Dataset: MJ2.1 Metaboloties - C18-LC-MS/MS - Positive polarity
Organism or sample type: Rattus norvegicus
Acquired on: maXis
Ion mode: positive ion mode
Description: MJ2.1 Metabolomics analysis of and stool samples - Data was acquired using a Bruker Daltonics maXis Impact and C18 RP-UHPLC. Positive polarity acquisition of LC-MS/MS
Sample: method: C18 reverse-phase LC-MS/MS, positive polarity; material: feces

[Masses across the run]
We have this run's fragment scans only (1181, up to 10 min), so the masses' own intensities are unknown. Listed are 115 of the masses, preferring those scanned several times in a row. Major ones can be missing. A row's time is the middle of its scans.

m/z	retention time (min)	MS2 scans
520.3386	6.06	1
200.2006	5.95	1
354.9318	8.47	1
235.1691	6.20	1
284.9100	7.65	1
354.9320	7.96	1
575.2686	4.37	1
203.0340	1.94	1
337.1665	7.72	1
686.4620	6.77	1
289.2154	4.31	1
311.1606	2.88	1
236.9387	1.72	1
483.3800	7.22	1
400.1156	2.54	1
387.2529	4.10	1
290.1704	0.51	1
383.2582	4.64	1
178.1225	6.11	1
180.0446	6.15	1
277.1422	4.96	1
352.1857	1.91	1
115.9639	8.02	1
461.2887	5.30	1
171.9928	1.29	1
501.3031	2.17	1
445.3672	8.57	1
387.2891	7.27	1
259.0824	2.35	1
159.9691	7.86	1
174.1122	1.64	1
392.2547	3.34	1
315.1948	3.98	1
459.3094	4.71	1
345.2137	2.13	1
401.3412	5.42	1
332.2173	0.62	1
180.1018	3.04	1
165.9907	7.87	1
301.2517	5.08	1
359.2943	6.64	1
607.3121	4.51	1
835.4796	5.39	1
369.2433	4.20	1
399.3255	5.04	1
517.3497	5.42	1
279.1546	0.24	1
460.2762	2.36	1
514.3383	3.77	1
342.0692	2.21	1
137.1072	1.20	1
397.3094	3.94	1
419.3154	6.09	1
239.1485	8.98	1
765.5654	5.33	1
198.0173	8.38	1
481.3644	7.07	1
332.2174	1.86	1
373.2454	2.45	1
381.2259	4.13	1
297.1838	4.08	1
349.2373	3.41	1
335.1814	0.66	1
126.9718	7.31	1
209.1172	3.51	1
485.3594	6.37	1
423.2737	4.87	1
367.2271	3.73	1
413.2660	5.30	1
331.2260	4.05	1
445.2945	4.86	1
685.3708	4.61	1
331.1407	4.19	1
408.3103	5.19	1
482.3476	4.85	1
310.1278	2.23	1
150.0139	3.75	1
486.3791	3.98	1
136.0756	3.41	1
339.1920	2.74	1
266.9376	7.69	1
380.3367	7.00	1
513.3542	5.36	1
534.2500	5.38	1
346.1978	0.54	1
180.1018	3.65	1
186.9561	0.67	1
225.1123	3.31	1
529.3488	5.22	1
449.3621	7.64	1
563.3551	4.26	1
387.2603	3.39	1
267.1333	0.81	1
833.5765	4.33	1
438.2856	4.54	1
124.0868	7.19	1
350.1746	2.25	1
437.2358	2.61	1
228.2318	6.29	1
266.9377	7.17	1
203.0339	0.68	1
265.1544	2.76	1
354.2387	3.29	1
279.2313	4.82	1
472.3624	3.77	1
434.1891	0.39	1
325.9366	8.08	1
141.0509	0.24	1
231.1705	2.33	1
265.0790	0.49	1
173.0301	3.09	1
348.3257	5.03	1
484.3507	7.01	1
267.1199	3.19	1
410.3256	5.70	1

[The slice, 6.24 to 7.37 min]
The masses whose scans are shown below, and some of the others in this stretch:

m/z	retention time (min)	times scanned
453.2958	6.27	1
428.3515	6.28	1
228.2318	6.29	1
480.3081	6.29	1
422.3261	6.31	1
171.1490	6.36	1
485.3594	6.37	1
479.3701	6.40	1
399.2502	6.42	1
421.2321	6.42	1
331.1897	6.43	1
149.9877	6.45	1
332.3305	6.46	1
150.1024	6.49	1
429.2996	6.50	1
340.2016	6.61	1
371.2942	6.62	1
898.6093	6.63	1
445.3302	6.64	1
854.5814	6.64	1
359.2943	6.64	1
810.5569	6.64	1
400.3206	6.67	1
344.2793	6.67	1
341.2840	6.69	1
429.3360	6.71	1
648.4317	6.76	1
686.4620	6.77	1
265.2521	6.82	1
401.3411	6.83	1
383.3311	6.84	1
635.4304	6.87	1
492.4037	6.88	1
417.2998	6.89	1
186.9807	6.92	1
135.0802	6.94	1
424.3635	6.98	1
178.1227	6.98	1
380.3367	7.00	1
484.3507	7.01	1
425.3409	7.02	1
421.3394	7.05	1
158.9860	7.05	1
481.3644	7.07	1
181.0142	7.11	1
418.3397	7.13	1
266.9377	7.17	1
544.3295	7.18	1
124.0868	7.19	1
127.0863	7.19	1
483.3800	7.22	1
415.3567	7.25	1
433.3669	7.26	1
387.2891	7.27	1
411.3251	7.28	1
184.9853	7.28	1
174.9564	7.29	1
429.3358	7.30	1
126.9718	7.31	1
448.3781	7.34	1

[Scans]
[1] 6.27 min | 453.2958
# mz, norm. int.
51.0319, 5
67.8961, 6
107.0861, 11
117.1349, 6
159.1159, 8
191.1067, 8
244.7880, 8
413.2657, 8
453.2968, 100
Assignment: Ion formula probably C27H42NaO4+. Another ion of the same compound would help confirm this.
Annotated peaks:
- m/z 107.0861 C8H11+
- m/z 159.1159 C12H15+
- m/z 191.1067 C12H15O2+
- m/z 413.2657 C24H38NaO4+ loss of C3H4
- m/z 453.2968 C27H42NaO4+ (precursor)

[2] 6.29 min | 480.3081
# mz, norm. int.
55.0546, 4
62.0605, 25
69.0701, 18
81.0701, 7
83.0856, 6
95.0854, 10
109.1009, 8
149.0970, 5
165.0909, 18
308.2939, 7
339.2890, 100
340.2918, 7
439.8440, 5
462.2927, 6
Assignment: Fragments are those of a lysophosphatidylethanolamine. Mass fits LPE 18:1, C23H46NO7P, as [M+H]+.
Annotated peaks:
- m/z 62.0605 C2H8NO+
- m/z 69.0701 C5H9+
- m/z 81.0701 C6H9+
- m/z 83.0856 C6H11+
- m/z 95.0854 C7H11+
- m/z 109.1009 C8H13+
- m/z 149.0970 C10H13O+
- m/z 165.0909 C10H13O2+
- m/z 308.2939 C20H38NO+
- m/z 339.2890 C21H39O3+

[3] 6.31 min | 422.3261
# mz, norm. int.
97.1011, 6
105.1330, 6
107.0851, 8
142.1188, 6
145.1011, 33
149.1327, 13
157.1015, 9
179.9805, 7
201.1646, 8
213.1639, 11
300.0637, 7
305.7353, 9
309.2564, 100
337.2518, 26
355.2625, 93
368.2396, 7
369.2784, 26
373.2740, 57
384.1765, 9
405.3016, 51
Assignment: Composition C25H44NO4+; not identified further. Class: Steroids and steroid derivatives.
Annotated peaks:
- m/z 97.1011 C7H13+
- m/z 107.0851 C8H11+
- m/z 145.1011 C11H13+
- m/z 149.1327 C11H17+
- m/z 157.1015 C12H13+
- m/z 201.1646 C15H21+
- m/z 213.1639 C16H21+
- m/z 337.2518 C24H33O+
- m/z 355.2625 C24H35O2+
- m/z 369.2784 C25H37O2+ loss of 2 H2O + NH3
- m/z 373.2740 C24H37O3+

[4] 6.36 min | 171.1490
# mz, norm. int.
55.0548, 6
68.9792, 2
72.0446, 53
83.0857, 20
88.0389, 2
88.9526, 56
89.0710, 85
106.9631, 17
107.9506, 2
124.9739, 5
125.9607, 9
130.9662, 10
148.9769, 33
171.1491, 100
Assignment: Composition C9H19N2O+; not identified further.
Annotated peaks:
- m/z 55.0548 C4H7+
- m/z 72.0446 C3H6NO+ loss of C6H13N
- m/z 83.0857 C6H11+ loss of C3H8N2O
- m/z 89.0710 C3H9N2O+ loss of C6H10
- m/z 171.1491 C9H19N2O+ (precursor)
Chance of each structure for C9H18N2O [M+H]+:
- 3-Cyclohexyl-1,1-dimethylurea, CN(C)C(=O)NC1CCCCC1, p=0.37
- something else, p=0.63

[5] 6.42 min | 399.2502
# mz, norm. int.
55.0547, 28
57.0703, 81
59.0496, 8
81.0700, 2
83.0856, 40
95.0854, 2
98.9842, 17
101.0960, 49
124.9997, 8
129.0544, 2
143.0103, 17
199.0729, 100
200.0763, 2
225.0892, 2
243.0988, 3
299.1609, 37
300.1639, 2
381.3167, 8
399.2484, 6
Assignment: [M+H]+ of C18H39O7P: Tri(butoxyethyl)phosphate, CCCCOCCOP(=O)(OCCOCCCC)OCCOCCCC. Class: Organic phosphoric acids and derivatives.
Annotated peaks:
- m/z 55.0547 C4H7+
- m/z 57.0703 C4H9+ (*CCCC)
- m/z 59.0496 C3H7O+
- m/z 83.0856 C6H11+
- m/z 98.9842 H4O4P+
- m/z 101.0960 C6H13O+ (*CCOCCCC)
- m/z 124.9997 C2H6O4P+
- m/z 143.0103 C2H8O5P+
- m/z 199.0729 C6H16O5P+
- m/z 299.1609 C12H28O6P+ (*OP(=O)(OCCOCCCC)OCCOCCCC)
- m/z 399.2484 C18H40O7P+ (precursor)
Chance of each structure for C18H39O7P [M+H]+:
- Tri(butoxyethyl)phosphate, CCCCOCCOP(=O)(OCCOCCCC)OCCOCCCC, p=0.97
- something else, p=0.03

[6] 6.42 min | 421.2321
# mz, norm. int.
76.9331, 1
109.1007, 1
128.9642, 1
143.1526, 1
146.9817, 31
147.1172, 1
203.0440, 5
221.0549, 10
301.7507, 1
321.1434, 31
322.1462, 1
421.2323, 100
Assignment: Elutes with scan 5, and the two masses fit one molecule, C18H39O7P, as [M+H]+ there and [M+Na]+ here. That would make the ion C18H39NaO7P+.
Annotated peaks:
- m/z 146.9817 C2H5NaO4P+
- m/z 203.0440 C6H13NaO4P+
- m/z 221.0549 C6H15NaO5P+
- m/z 321.1434 C12H27NaO6P+
- m/z 421.2323 C18H39NaO7P+ (precursor)
Chance of each structure for C18H39O7P [M+Na]+:
- Tri(butoxyethyl)phosphate, CCCCOCCOP(=O)(OCCOCCCC)OCCOCCCC, p=0.17
- something else, p=0.83

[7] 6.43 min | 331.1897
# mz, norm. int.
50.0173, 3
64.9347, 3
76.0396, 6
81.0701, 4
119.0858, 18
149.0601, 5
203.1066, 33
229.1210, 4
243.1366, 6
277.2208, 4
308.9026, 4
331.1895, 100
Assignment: Composition C20H27O4+; not identified further.
Annotated peaks:
- m/z 81.0701 C6H9+
- m/z 119.0858 C9H11+
- m/z 149.0601 C9H9O2+
- m/z 203.1066 C13H15O2+
- m/z 331.1895 C20H27O4+ (precursor)
Chance of each structure for C20H26O4 [M+H]+:
- CC(C)C1=CC2=C(C(=O)C1=O)C1(C(=O)O)CCCC(C)(C)C1CC2, p=0.11
- CC1=C(CCO)C(=O)C(O)=C2C1=CC(=O)C1C(C)(C)CCCC21C, p=0.09
- CC(C)C1=CC(=O)C2=C(CCC3C(C)(C(=O)O)CCCC23C)C1=O, p=0.06
- Taiwaniaquinone A, CC(C)C1=C(O)C2=C(C(=O)C1=O)C1(C)CCCC(C)(C)C1C2C=O, p=0.06
- CC(C)C1=C(O)C2=C(C(=O)C1=O)C1(C)CCCC(C)(C)C1C1OC21 (in silico), p=0.03
- something else, p=0.65

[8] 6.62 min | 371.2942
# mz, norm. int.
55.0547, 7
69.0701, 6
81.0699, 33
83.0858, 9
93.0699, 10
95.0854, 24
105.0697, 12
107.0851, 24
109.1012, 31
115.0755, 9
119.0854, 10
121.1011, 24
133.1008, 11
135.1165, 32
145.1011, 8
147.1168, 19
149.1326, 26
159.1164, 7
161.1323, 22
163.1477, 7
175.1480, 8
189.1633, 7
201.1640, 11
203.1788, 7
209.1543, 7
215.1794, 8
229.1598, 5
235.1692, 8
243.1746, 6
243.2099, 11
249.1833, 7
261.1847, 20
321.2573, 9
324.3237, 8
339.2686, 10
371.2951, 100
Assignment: Composition C25H39O2+; not identified further. Class: Steroids and steroid derivatives.
Annotated peaks:
- m/z 55.0547 C4H7+
- m/z 69.0701 C5H9+
- m/z 81.0699 C6H9+
- m/z 83.0858 C6H11+
- m/z 93.0699 C7H9+
- m/z 95.0854 C7H11+
- m/z 105.0697 C8H9+
- m/z 107.0851 C8H11+
- m/z 109.1012 C8H13+
- m/z 115.0755 C6H11O2+
- m/z 119.0854 C9H11+
- m/z 121.1011 C9H13+
- m/z 133.1008 C10H13+
- m/z 135.1165 C10H15+
- m/z 145.1011 C11H13+
- m/z 147.1168 C11H15+
- m/z 149.1326 C11H17+
- m/z 159.1164 C12H15+
- m/z 161.1323 C12H17+
- m/z 163.1477 C12H19+
- m/z 175.1480 C13H19+
- m/z 189.1633 C14H21+
- m/z 201.1640 C15H21+
- m/z 203.1788 C15H23+
- m/z 209.1543 C13H21O2+
- m/z 215.1794 C16H23+
- m/z 235.1692 C15H23O2+
- m/z 243.1746 C17H23O+
- m/z 243.2099 C18H27+
- m/z 261.1847 C17H25O2+
- m/z 321.2573 C24H33+
- m/z 339.2686 C24H35O+ loss of CH4O
- m/z 371.2951 C25H39O2+ (precursor)

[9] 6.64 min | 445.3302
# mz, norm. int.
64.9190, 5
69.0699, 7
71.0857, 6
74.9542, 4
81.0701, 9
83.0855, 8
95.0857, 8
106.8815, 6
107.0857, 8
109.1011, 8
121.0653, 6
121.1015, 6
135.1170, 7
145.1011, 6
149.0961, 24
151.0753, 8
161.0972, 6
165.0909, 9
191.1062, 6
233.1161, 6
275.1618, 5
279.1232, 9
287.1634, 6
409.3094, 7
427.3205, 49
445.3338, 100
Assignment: Ion formula probably C28H45O4+.
Annotated peaks:
- m/z 69.0699 C5H9+
- m/z 71.0857 C5H11+
- m/z 81.0701 C6H9+
- m/z 83.0855 C6H11+
- m/z 95.0857 C7H11+
- m/z 107.0857 C8H11+
- m/z 109.1011 C8H13+
- m/z 121.0653 C8H9O+
- m/z 121.1015 C9H13+
- m/z 135.1170 C10H15+
- m/z 145.1011 C11H13+
- m/z 149.0961 C10H13O+
- m/z 151.0753 C9H11O2+
- m/z 165.0909 C10H13O2+
- m/z 191.1062 C12H15O2+
- m/z 287.1634 C18H23O3+
- m/z 409.3094 C28H41O2+ loss of 2 H2O
- m/z 427.3205 C28H43O3+ loss of H2O
- m/z 445.3338 C28H45O4+ (precursor)

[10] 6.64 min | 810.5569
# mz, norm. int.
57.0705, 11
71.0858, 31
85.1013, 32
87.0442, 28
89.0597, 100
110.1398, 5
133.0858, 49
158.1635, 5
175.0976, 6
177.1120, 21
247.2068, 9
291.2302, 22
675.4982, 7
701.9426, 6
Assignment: Ion C41H80NO14+, likely [M+NH4]+ of C41H76O14; structure open. Class: Phenol ethers.
Annotated peaks:
- m/z 57.0705 C4H9+
- m/z 71.0858 C5H11+
- m/z 85.1013 C6H13+
- m/z 87.0442 C4H7O2+
- m/z 89.0597 C4H9O2+
- m/z 133.0858 C6H13O3+
- m/z 177.1120 C8H17O4+
Chance of each structure for C41H76O14 [M+NH4]+:
- CCCCCCCCCc1ccc(OCCOCCOCCOCCOCCOCCOCCOCCOCCOCCOCCOCCOCCO)cc1, p=0.44
- CCCCCC(C)(CC)c1ccc(OCCOCCOCCOCCOCCOCCOCCOCCOCCOCCOCCOCCOCCO)cc1, p=0.04
- CCCCCCC(C)(C)c1ccc(OCCOCCOCCOCCOCCOCCOCCOCCOCCOCCOCCOCCOCCO)cc1, p=0.04
- CCC(C)CCC(CC)c1ccc(OCCOCCOCCOCCOCCOCCOCCOCCOCCOCCOCCOCCOCCO)cc1, p=0.03
- something else, p=0.45

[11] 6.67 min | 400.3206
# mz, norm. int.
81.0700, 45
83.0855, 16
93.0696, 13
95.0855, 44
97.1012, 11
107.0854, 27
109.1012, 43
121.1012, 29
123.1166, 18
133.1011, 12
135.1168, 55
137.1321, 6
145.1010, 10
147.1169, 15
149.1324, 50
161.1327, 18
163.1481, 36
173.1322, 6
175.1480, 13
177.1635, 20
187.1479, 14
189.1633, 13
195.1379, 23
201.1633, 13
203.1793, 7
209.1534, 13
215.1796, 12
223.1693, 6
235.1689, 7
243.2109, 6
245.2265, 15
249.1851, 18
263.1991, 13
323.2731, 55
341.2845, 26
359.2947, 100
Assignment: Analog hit: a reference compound | CC(CCC(=O)O)C1CCC2C3CCC4CC(NCC(=O)O)CCC4(C)C3CCC12C | [M+H]+ | delta -34.0055 | -H2O2. That gives C26H41NO2 ([M+H]+). Reads as H2O2 fewer. The link is tentative.
Annotated peaks:
- m/z 81.0700 C6H9+
- m/z 83.0855 C6H11+
- m/z 93.0696 C7H9+
- m/z 95.0855 C7H11+
- m/z 107.0854 C8H11+
- m/z 109.1012 C8H13+
- m/z 121.1012 C9H13+
- m/z 123.1166 C9H15+
- m/z 133.1011 C10H13+
- m/z 135.1168 C10H15+
- m/z 137.1321 C10H17+
- m/z 147.1169 C11H15+
- m/z 149.1324 C11H17+
- m/z 161.1327 C12H17+
- m/z 163.1481 C12H19+
- m/z 175.1480 C13H19+
- m/z 177.1635 C13H21+
- m/z 187.1479 C14H19+
- m/z 189.1633 C14H21+
- m/z 195.1379 C12H19O2+
- m/z 201.1633 C15H21+
- m/z 203.1793 C15H23+
- m/z 209.1534 C13H21O2+
- m/z 215.1796 C16H23+
- m/z 223.1693 C14H23O2+
- m/z 235.1689 C15H23O2+
- m/z 243.2109 C18H27+
- m/z 245.2265 C18H29+
- m/z 249.1851 C16H25O2+
- m/z 323.2731 C24H35+ loss of C2H7NO2
- m/z 341.2845 C24H37O+ loss of C2H5NO
- m/z 359.2947 C24H39O2+ loss of C2H3N

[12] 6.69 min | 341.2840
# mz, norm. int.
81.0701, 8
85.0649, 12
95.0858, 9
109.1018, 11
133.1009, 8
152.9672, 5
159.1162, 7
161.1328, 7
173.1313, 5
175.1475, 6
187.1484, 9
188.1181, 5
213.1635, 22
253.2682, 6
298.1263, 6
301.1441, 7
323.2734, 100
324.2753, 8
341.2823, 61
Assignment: Composition C24H37O+; not identified further.
Annotated peaks:
- m/z 81.0701 C6H9+
- m/z 85.0649 C5H9O+
- m/z 95.0858 C7H11+
- m/z 109.1018 C8H13+
- m/z 133.1009 C10H13+
- m/z 159.1162 C12H15+
- m/z 161.1328 C12H17+
- m/z 175.1475 C13H19+
- m/z 187.1484 C14H19+
- m/z 213.1635 C16H21+
- m/z 323.2734 C24H35+ loss of H2O
- m/z 341.2823 C24H37O+ (precursor)
Chance of each structure for C24H40O3 [M+H-2H2O]+:
- CC(CCC=O)C1CCC2C3C(O)CC4CCCCC4(C)C3CC(O)C12C, p=0.14
- CC(CCCO)C1CCC2C3CCC4CC(O)CCC4(C)C3CC(=O)C12C, p=0.11
- C=CCC(C)C1CCC2C3C(O)CC4CC(O)CCC4(C)C3CC(O)C12C (in silico), p=0.04
- something else, p=0.71

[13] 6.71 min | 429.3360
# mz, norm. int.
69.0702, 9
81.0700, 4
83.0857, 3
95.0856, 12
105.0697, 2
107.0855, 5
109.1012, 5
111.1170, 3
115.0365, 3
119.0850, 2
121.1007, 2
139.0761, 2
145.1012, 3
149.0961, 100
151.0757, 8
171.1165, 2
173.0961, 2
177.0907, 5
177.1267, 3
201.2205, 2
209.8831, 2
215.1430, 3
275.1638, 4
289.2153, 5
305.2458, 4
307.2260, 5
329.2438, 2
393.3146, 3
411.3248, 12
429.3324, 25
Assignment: Composition C28H45O3+; not identified further.
Annotated peaks:
- m/z 69.0702 C5H9+
- m/z 81.0700 C6H9+
- m/z 95.0856 C7H11+
- m/z 107.0855 C8H11+
- m/z 109.1012 C8H13+
- m/z 149.0961 C10H13O+
- m/z 151.0757 C9H11O2+
- m/z 177.0907 C11H13O2+
- m/z 289.2153 C19H29O2+
- m/z 307.2260 C19H31O3+
- m/z 411.3248 C28H43O2+ loss of H2O
- m/z 429.3324 C28H45O3+ (precursor)

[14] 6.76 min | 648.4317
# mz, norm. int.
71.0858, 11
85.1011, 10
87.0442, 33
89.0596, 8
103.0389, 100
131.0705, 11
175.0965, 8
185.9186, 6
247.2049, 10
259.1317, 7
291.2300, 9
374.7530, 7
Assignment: Ion C33H62NO11+, likely [M+NH4]+ of C33H58O11; structure open.
Annotated peaks:
- m/z 71.0858 C5H11+
- m/z 85.1011 C6H13+
- m/z 87.0442 C4H7O2+
- m/z 89.0596 C4H9O2+
- m/z 103.0389 C4H7O3+
- m/z 131.0705 C6H11O3+
- m/z 175.0965 C8H15O4+
- m/z 247.2049 C17H27O+
Chance of each structure for C33H58O11 [M+NH4]+:
- CCCCCCCCCc1ccc(OCCOCCOCCOCCOCCOCCOCCOCCOCC(=O)O)cc1 (in silico), p=0.11
- CCC(C)CCC(CC)c1ccc(OCCOCCOCCOCCOCCOCCOCCOCCOCC(=O)O)cc1, p=0.05
- something else, p=0.84

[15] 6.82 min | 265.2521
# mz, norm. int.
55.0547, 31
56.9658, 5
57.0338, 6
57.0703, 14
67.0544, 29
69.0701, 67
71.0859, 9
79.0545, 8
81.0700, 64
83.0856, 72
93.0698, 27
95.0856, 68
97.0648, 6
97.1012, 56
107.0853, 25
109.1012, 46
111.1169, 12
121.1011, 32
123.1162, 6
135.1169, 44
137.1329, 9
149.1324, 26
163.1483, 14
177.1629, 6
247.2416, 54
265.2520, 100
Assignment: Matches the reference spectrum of FA 18:1: C18H34O2, ion [M+H-H2O]+. (fatty acid).
Annotated peaks:
- m/z 55.0547 C4H7+
- m/z 57.0338 C3H5O+
- m/z 57.0703 C4H9+
- m/z 67.0544 C5H7+
- m/z 69.0701 C5H9+
- m/z 71.0859 C5H11+
- m/z 79.0545 C6H7+
- m/z 81.0700 C6H9+
- m/z 83.0856 C6H11+
- m/z 93.0698 C7H9+
- m/z 95.0856 C7H11+
- m/z 97.0648 C6H9O+
- m/z 97.1012 C7H13+
- m/z 107.0853 C8H11+
- m/z 109.1012 C8H13+
- m/z 111.1169 C8H15+
- m/z 121.1011 C9H13+
- m/z 123.1162 C9H15+
- m/z 135.1169 C10H15+
- m/z 137.1329 C10H17+
- m/z 149.1324 C11H17+
- m/z 163.1483 C12H19+
- m/z 177.1629 C13H21+ loss of C5H12O
- m/z 247.2416 C18H31+ loss of H2O
- m/z 265.2520 C18H33O+ (precursor)

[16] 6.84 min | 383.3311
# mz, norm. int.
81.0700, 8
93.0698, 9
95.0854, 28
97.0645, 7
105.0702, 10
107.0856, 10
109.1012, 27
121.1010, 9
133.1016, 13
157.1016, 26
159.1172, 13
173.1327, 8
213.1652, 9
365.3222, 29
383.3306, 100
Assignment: Composition C27H43O+; not identified further. Class: Steroids and steroid derivatives.
Annotated peaks:
- m/z 81.0700 C6H9+
- m/z 93.0698 C7H9+
- m/z 95.0854 C7H11+
- m/z 97.0645 C6H9O+
- m/z 105.0702 C8H9+
- m/z 107.0856 C8H11+
- m/z 109.1012 C8H13+
- m/z 121.1010 C9H13+
- m/z 133.1016 C10H13+
- m/z 157.1016 C12H13+
- m/z 159.1172 C12H15+
- m/z 173.1327 C13H17+
- m/z 383.3306 C27H43O+ (precursor)

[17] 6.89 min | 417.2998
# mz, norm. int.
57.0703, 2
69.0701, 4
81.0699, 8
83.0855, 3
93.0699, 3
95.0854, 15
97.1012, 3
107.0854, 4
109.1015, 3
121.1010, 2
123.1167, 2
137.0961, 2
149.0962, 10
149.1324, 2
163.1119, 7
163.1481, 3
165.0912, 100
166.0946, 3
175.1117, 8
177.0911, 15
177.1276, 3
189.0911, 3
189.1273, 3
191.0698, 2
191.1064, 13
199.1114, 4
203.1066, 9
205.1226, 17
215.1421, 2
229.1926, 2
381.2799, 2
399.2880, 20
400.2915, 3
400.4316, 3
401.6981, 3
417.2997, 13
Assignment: Composition C26H41O4+; not identified further. Class: Prenol lipids.
Annotated peaks:
- m/z 69.0701 C5H9+
- m/z 81.0699 C6H9+
- m/z 95.0854 C7H11+
- m/z 149.0962 C10H13O+
- m/z 163.1119 C11H15O+
- m/z 165.0912 C10H13O2+
- m/z 175.1117 C12H15O+
- m/z 177.0911 C11H13O2+
- m/z 191.1064 C12H15O2+
- m/z 203.1066 C13H15O2+
- m/z 205.1226 C13H17O2+
- m/z 399.2880 C26H39O3+ loss of H2O
- m/z 417.2997 C26H41O4+ (precursor)

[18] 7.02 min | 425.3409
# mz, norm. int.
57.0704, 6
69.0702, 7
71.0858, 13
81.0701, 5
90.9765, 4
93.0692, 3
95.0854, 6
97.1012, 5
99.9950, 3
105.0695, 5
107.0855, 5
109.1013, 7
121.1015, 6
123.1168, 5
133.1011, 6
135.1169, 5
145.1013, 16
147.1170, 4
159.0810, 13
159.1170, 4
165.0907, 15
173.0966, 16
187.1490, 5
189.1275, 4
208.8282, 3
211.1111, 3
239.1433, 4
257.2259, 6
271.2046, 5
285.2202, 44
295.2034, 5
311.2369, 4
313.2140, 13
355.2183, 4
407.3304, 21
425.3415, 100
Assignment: Composition C29H45O2+; not identified further. Class: Steroids and steroid derivatives.
Annotated peaks:
- m/z 57.0704 C4H9+
- m/z 69.0702 C5H9+
- m/z 71.0858 C5H11+
- m/z 81.0701 C6H9+
- m/z 93.0692 C7H9+
- m/z 95.0854 C7H11+
- m/z 97.1012 C7H13+
- m/z 105.0695 C8H9+
- m/z 107.0855 C8H11+
- m/z 109.1013 C8H13+
- m/z 121.1015 C9H13+
- m/z 123.1168 C9H15+
- m/z 133.1011 C10H13+
- m/z 135.1169 C10H15+
- m/z 145.1013 C11H13+
- m/z 147.1170 C11H15+
- m/z 159.0810 C11H11O+
- m/z 159.1170 C12H15+
- m/z 165.0907 C10H13O2+
- m/z 173.0966 C12H13O+
- m/z 187.1490 C14H19+
- m/z 189.1275 C13H17O+
- m/z 211.1111 C15H15O+
- m/z 239.1433 C17H19O+
- m/z 257.2259 C19H29+
- m/z 271.2046 C19H27O+
- m/z 285.2202 C20H29O+
- m/z 311.2369 C22H31O+
- m/z 407.3304 C29H43O+ loss of H2O
- m/z 425.3415 C29H45O2+ (precursor)
Chance of each structure:
- 7-Oxocholesteryl acetate, CC(=O)OC1CCC2(C)C(=CC(=O)C3C2CCC2(C)C(C(C)CCCC(C)C)CCC32)C1 as [M+H-H2O]+, p=0.23
- CC(=O)OC1=CC2=CC=C3C(CCC4(C)C3CCC4C(C)CCCC(C)C)C2(C)CC1 as [M+H]+, p=0.06
- CC(C)CCCC(C)C1CCC2C3CC(=C=O)C4CC(=C=O)CCC4(C)C3CCC12C as [M+H]+, p=0.05
- something else, p=0.66

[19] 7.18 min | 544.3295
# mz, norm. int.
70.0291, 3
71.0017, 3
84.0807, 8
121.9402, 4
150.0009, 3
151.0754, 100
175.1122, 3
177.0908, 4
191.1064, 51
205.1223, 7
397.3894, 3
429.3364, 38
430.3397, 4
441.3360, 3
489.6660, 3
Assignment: Ion C28H50NO7S+, likely [M+NH4]+ of C28H46O7S; structure open. Class: Prenol lipids.
Annotated peaks:
- m/z 151.0754 C9H11O2+
- m/z 191.1064 C12H15O2+
- m/z 205.1223 C13H17O2+
Chance of each structure for C28H46O7S [M+NH4]+:
- Cc1c(OS(=O)(=O)O)cc2c(c1C)OC(C)(CCCC(C)CCCC(C)CCCC(C)C(=O)O)CC2 (in silico), p=0.20
- Cc1c(OS(=O)(=O)O)cc2c(c1C)OC(C)(CCCCC(C)CCC(C)CCCC(C)C(=O)O)CC2, p=0.03
- something else, p=0.77

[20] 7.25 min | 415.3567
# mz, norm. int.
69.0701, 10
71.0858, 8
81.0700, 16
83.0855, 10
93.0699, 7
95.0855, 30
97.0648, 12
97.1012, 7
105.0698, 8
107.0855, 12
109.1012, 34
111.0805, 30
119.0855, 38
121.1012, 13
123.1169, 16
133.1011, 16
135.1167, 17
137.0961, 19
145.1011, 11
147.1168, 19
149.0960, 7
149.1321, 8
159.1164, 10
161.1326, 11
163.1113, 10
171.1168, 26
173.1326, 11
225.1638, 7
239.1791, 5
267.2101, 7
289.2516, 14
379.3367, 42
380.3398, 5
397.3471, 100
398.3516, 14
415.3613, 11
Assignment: Ion C28H47O2+, likely [M+H]+ of C28H46O2; structure open. Class: Steroids and steroid derivatives.
Annotated peaks:
- m/z 69.0701 C5H9+
- m/z 71.0858 C5H11+
- m/z 81.0700 C6H9+
- m/z 83.0855 C6H11+
- m/z 93.0699 C7H9+
- m/z 95.0855 C7H11+
- m/z 97.0648 C6H9O+
- m/z 97.1012 C7H13+
- m/z 105.0698 C8H9+
- m/z 107.0855 C8H11+
- m/z 109.1012 C8H13+
- m/z 111.0805 C7H11O+
- m/z 119.0855 C9H11+
- m/z 121.1012 C9H13+
- m/z 123.1169 C9H15+
- m/z 133.1011 C10H13+
- m/z 135.1167 C10H15+
- m/z 137.0961 C9H13O+
- m/z 145.1011 C11H13+
- m/z 147.1168 C11H15+
- m/z 149.0960 C10H13O+
- m/z 149.1321 C11H17+
- m/z 159.1164 C12H15+
- m/z 161.1326 C12H17+
- m/z 163.1113 C11H15O+
- m/z 171.1168 C13H15+
- m/z 173.1326 C13H17+
- m/z 225.1638 C17H21+
- m/z 289.2516 C20H33O+
- m/z 379.3367 C28H43+ loss of 2 H2O
- m/z 397.3471 C28H45O+ loss of H2O
- m/z 415.3613 C28H47O2+ (precursor)

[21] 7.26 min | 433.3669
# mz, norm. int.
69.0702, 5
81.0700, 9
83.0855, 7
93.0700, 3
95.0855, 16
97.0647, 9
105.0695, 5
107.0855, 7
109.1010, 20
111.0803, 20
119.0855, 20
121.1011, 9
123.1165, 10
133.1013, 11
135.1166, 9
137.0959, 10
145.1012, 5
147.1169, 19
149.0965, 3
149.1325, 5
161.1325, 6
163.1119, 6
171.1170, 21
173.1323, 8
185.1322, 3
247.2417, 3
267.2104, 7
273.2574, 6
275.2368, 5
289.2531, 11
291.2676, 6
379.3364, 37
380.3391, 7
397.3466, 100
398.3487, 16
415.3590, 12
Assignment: Ion C28H49O3+, likely [M+H]+ of C28H48O3; structure open. Class: Steroids and steroid derivatives.
Annotated peaks:
- m/z 69.0702 C5H9+
- m/z 81.0700 C6H9+
- m/z 83.0855 C6H11+
- m/z 95.0855 C7H11+
- m/z 97.0647 C6H9O+
- m/z 105.0695 C8H9+
- m/z 107.0855 C8H11+
- m/z 109.1010 C8H13+
- m/z 111.0803 C7H11O+
- m/z 119.0855 C9H11+
- m/z 121.1011 C9H13+
- m/z 123.1165 C9H15+
- m/z 133.1013 C10H13+
- m/z 135.1166 C10H15+
- m/z 137.0959 C9H13O+
- m/z 145.1012 C11H13+
- m/z 147.1169 C11H15+
- m/z 149.1325 C11H17+
- m/z 161.1325 C12H17+
- m/z 163.1119 C11H15O+
- m/z 171.1170 C13H15+
- m/z 173.1323 C13H17+
- m/z 273.2574 C20H33+
- m/z 275.2368 C19H31O+
- m/z 289.2531 C20H33O+
- m/z 291.2676 C20H35O+
- m/z 379.3364 C28H43+ loss of 3 H2O
- m/z 397.3466 C28H45O+ loss of 2 H2O

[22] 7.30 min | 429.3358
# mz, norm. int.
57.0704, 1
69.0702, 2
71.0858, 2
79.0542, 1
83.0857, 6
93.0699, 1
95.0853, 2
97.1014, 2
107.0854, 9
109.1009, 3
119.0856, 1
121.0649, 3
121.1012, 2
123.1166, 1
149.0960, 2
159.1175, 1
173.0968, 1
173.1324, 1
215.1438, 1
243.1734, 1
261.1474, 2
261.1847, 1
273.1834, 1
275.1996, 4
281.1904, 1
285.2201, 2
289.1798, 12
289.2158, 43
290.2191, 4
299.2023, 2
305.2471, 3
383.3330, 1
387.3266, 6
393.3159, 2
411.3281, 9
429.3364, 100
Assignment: Composition C28H45O3+; not identified further.
Annotated peaks:
- m/z 69.0702 C5H9+
- m/z 71.0858 C5H11+
- m/z 83.0857 C6H11+
- m/z 95.0853 C7H11+
- m/z 107.0854 C8H11+
- m/z 109.1009 C8H13+
- m/z 121.0649 C8H9O+
- m/z 121.1012 C9H13+
- m/z 275.1996 C18H27O2+
- m/z 289.1798 C18H25O3+
- m/z 289.2158 C19H29O2+
- m/z 305.2471 C20H33O2+
- m/z 387.3266 C26H43O2+ loss of C2H2O
- m/z 393.3159 C28H41O+ loss of 2 H2O
- m/z 429.3364 C28H45O3+ (precursor)

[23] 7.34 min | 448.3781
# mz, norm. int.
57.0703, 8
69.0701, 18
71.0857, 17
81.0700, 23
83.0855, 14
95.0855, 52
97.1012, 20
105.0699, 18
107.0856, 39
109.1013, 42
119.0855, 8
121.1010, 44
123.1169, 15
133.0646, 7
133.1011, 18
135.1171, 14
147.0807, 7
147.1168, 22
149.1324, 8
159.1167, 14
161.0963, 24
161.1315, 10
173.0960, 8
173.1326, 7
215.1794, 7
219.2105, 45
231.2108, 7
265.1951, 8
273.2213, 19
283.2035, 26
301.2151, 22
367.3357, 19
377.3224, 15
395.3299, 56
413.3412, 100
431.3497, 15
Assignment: Ion C28H50NO3+, likely [M+NH4]+ of C28H46O3; structure open.
Annotated peaks:
- m/z 57.0703 C4H9+
- m/z 69.0701 C5H9+
- m/z 71.0857 C5H11+
- m/z 81.0700 C6H9+
- m/z 83.0855 C6H11+
- m/z 95.0855 C7H11+
- m/z 97.1012 C7H13+
- m/z 105.0699 C8H9+
- m/z 107.0856 C8H11+
- m/z 109.1013 C8H13+
- m/z 119.0855 C9H11+
- m/z 121.1010 C9H13+
- m/z 123.1169 C9H15+
- m/z 133.0646 C9H9O+
- m/z 133.1011 C10H13+
- m/z 135.1171 C10H15+
- m/z 147.0807 C10H11O+
- m/z 147.1168 C11H15+
- m/z 149.1324 C11H17+
- m/z 159.1167 C12H15+
- m/z 161.0963 C11H13O+
- m/z 161.1315 C12H17+
- m/z 173.0960 C12H13O+
- m/z 173.1326 C13H17+
- m/z 215.1794 C16H23+
- m/z 219.2105 C16H27+
- m/z 231.2108 C17H27+
- m/z 273.2213 C19H29O+
- m/z 367.3357 C27H43+
- m/z 395.3299 C28H43O+ loss of 2 H2O + NH3
- m/z 413.3412 C28H45O2+ loss of H2O + NH3
Chance of each structure for C28H46O3 [M+NH4]+:
- CC(C)CCCC(C)C1CC=C2C(=O)CCC3C(C)C(O)CCC3(C)C(=O)CCC21C, p=0.07
- 4alpha-carboxy-5alpha-cholest-8-ene-3beta-ol, CC(C)CCCC(C)C1CCC2C3=C(CCC21C)C1(C)CCC(O)C(C(=O)O)C1CC3, p=0.04
- C=C1C(=CC=C2CCCC3(C)C2CCC3C(C)CCCC(C)(C)O)CC(O)CC1CO, p=0.04
- something else, p=0.85

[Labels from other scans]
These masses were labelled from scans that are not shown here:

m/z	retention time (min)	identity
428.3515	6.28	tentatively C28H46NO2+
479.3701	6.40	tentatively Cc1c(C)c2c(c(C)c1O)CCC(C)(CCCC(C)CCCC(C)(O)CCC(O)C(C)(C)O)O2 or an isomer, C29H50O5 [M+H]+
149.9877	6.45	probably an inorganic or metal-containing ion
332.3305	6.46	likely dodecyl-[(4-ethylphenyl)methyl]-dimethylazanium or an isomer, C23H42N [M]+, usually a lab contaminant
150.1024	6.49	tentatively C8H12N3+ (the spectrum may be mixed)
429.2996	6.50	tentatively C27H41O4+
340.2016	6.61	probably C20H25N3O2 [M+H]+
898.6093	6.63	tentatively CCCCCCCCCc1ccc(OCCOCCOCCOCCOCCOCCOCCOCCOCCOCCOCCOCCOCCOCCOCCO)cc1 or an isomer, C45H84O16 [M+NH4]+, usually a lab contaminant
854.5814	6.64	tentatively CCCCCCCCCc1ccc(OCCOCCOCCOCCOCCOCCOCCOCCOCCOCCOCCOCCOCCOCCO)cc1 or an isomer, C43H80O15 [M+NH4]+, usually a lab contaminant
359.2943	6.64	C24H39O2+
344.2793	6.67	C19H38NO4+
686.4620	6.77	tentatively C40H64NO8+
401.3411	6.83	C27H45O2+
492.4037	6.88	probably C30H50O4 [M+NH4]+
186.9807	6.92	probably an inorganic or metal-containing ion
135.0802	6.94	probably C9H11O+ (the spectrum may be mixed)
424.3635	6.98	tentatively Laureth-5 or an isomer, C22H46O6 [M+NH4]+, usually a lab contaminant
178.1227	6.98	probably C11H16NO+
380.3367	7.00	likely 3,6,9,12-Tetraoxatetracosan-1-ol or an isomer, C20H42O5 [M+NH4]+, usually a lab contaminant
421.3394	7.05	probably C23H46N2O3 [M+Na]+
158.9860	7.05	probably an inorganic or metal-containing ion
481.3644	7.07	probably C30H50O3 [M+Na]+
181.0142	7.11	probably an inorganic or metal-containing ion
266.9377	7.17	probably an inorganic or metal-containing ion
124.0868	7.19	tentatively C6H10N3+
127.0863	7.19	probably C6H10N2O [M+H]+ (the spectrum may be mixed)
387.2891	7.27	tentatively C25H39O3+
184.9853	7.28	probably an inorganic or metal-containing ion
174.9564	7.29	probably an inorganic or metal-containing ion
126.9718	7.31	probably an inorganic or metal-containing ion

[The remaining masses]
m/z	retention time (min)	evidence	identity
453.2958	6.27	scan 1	tentatively C27H42NaO4+
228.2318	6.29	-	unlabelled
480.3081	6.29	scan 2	LPE 18:1, C23H46NO7P [M+H]+
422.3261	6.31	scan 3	C25H44NO4+
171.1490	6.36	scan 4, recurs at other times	C9H19N2O+ (perhaps background, or a peak's tail)
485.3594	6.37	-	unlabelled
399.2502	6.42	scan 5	Tri(butoxyethyl)phosphate, C18H39O7P [M+H]+, usually a lab contaminant
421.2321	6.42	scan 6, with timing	probably [M+Na]+ of the molecule that gives 399.2502 (Tri(butoxyethyl)phosphate), usually a lab contaminant
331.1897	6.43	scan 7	C20H27O4+
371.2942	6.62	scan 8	C25H39O2+
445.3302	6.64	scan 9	tentatively C28H45O4+
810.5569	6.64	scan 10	probably C41H76O14 [M+NH4]+
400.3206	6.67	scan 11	probably C26H41NO2 [M+H]+
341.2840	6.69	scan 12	C24H37O+
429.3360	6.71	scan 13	C28H45O3+
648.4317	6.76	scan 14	probably C33H58O11 [M+NH4]+
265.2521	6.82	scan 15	putatively FA 18:1, C18H34O2 [M+H-H2O]+
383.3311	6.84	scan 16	C27H43O+
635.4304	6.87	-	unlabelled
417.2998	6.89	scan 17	C26H41O4+
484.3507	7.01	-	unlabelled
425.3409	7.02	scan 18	C29H45O2+
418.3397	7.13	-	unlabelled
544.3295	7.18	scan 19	probably C28H46O7S [M+NH4]+
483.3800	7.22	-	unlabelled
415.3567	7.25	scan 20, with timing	probably [M+H-H2O]+ of the molecule that gives 433.3669 (C28H48O3)
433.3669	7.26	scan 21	probably C28H48O3 [M+H]+
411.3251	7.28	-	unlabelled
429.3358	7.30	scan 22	C28H45O3+
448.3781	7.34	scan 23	probably C28H46O3 [M+NH4]+

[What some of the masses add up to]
- At 6.42 min, 2 masses probably come from one molecule, Tri(butoxyethyl)phosphate (C18H39O7P), usually a lab contaminant: 399.2502 [M+H]+ and 421.2321 [M+Na]+.
- At 7.26 min, 2 masses probably come from one molecule, C28H48O3: 433.3669 [M+H]+ and 415.3567 [M+H-H2O]+.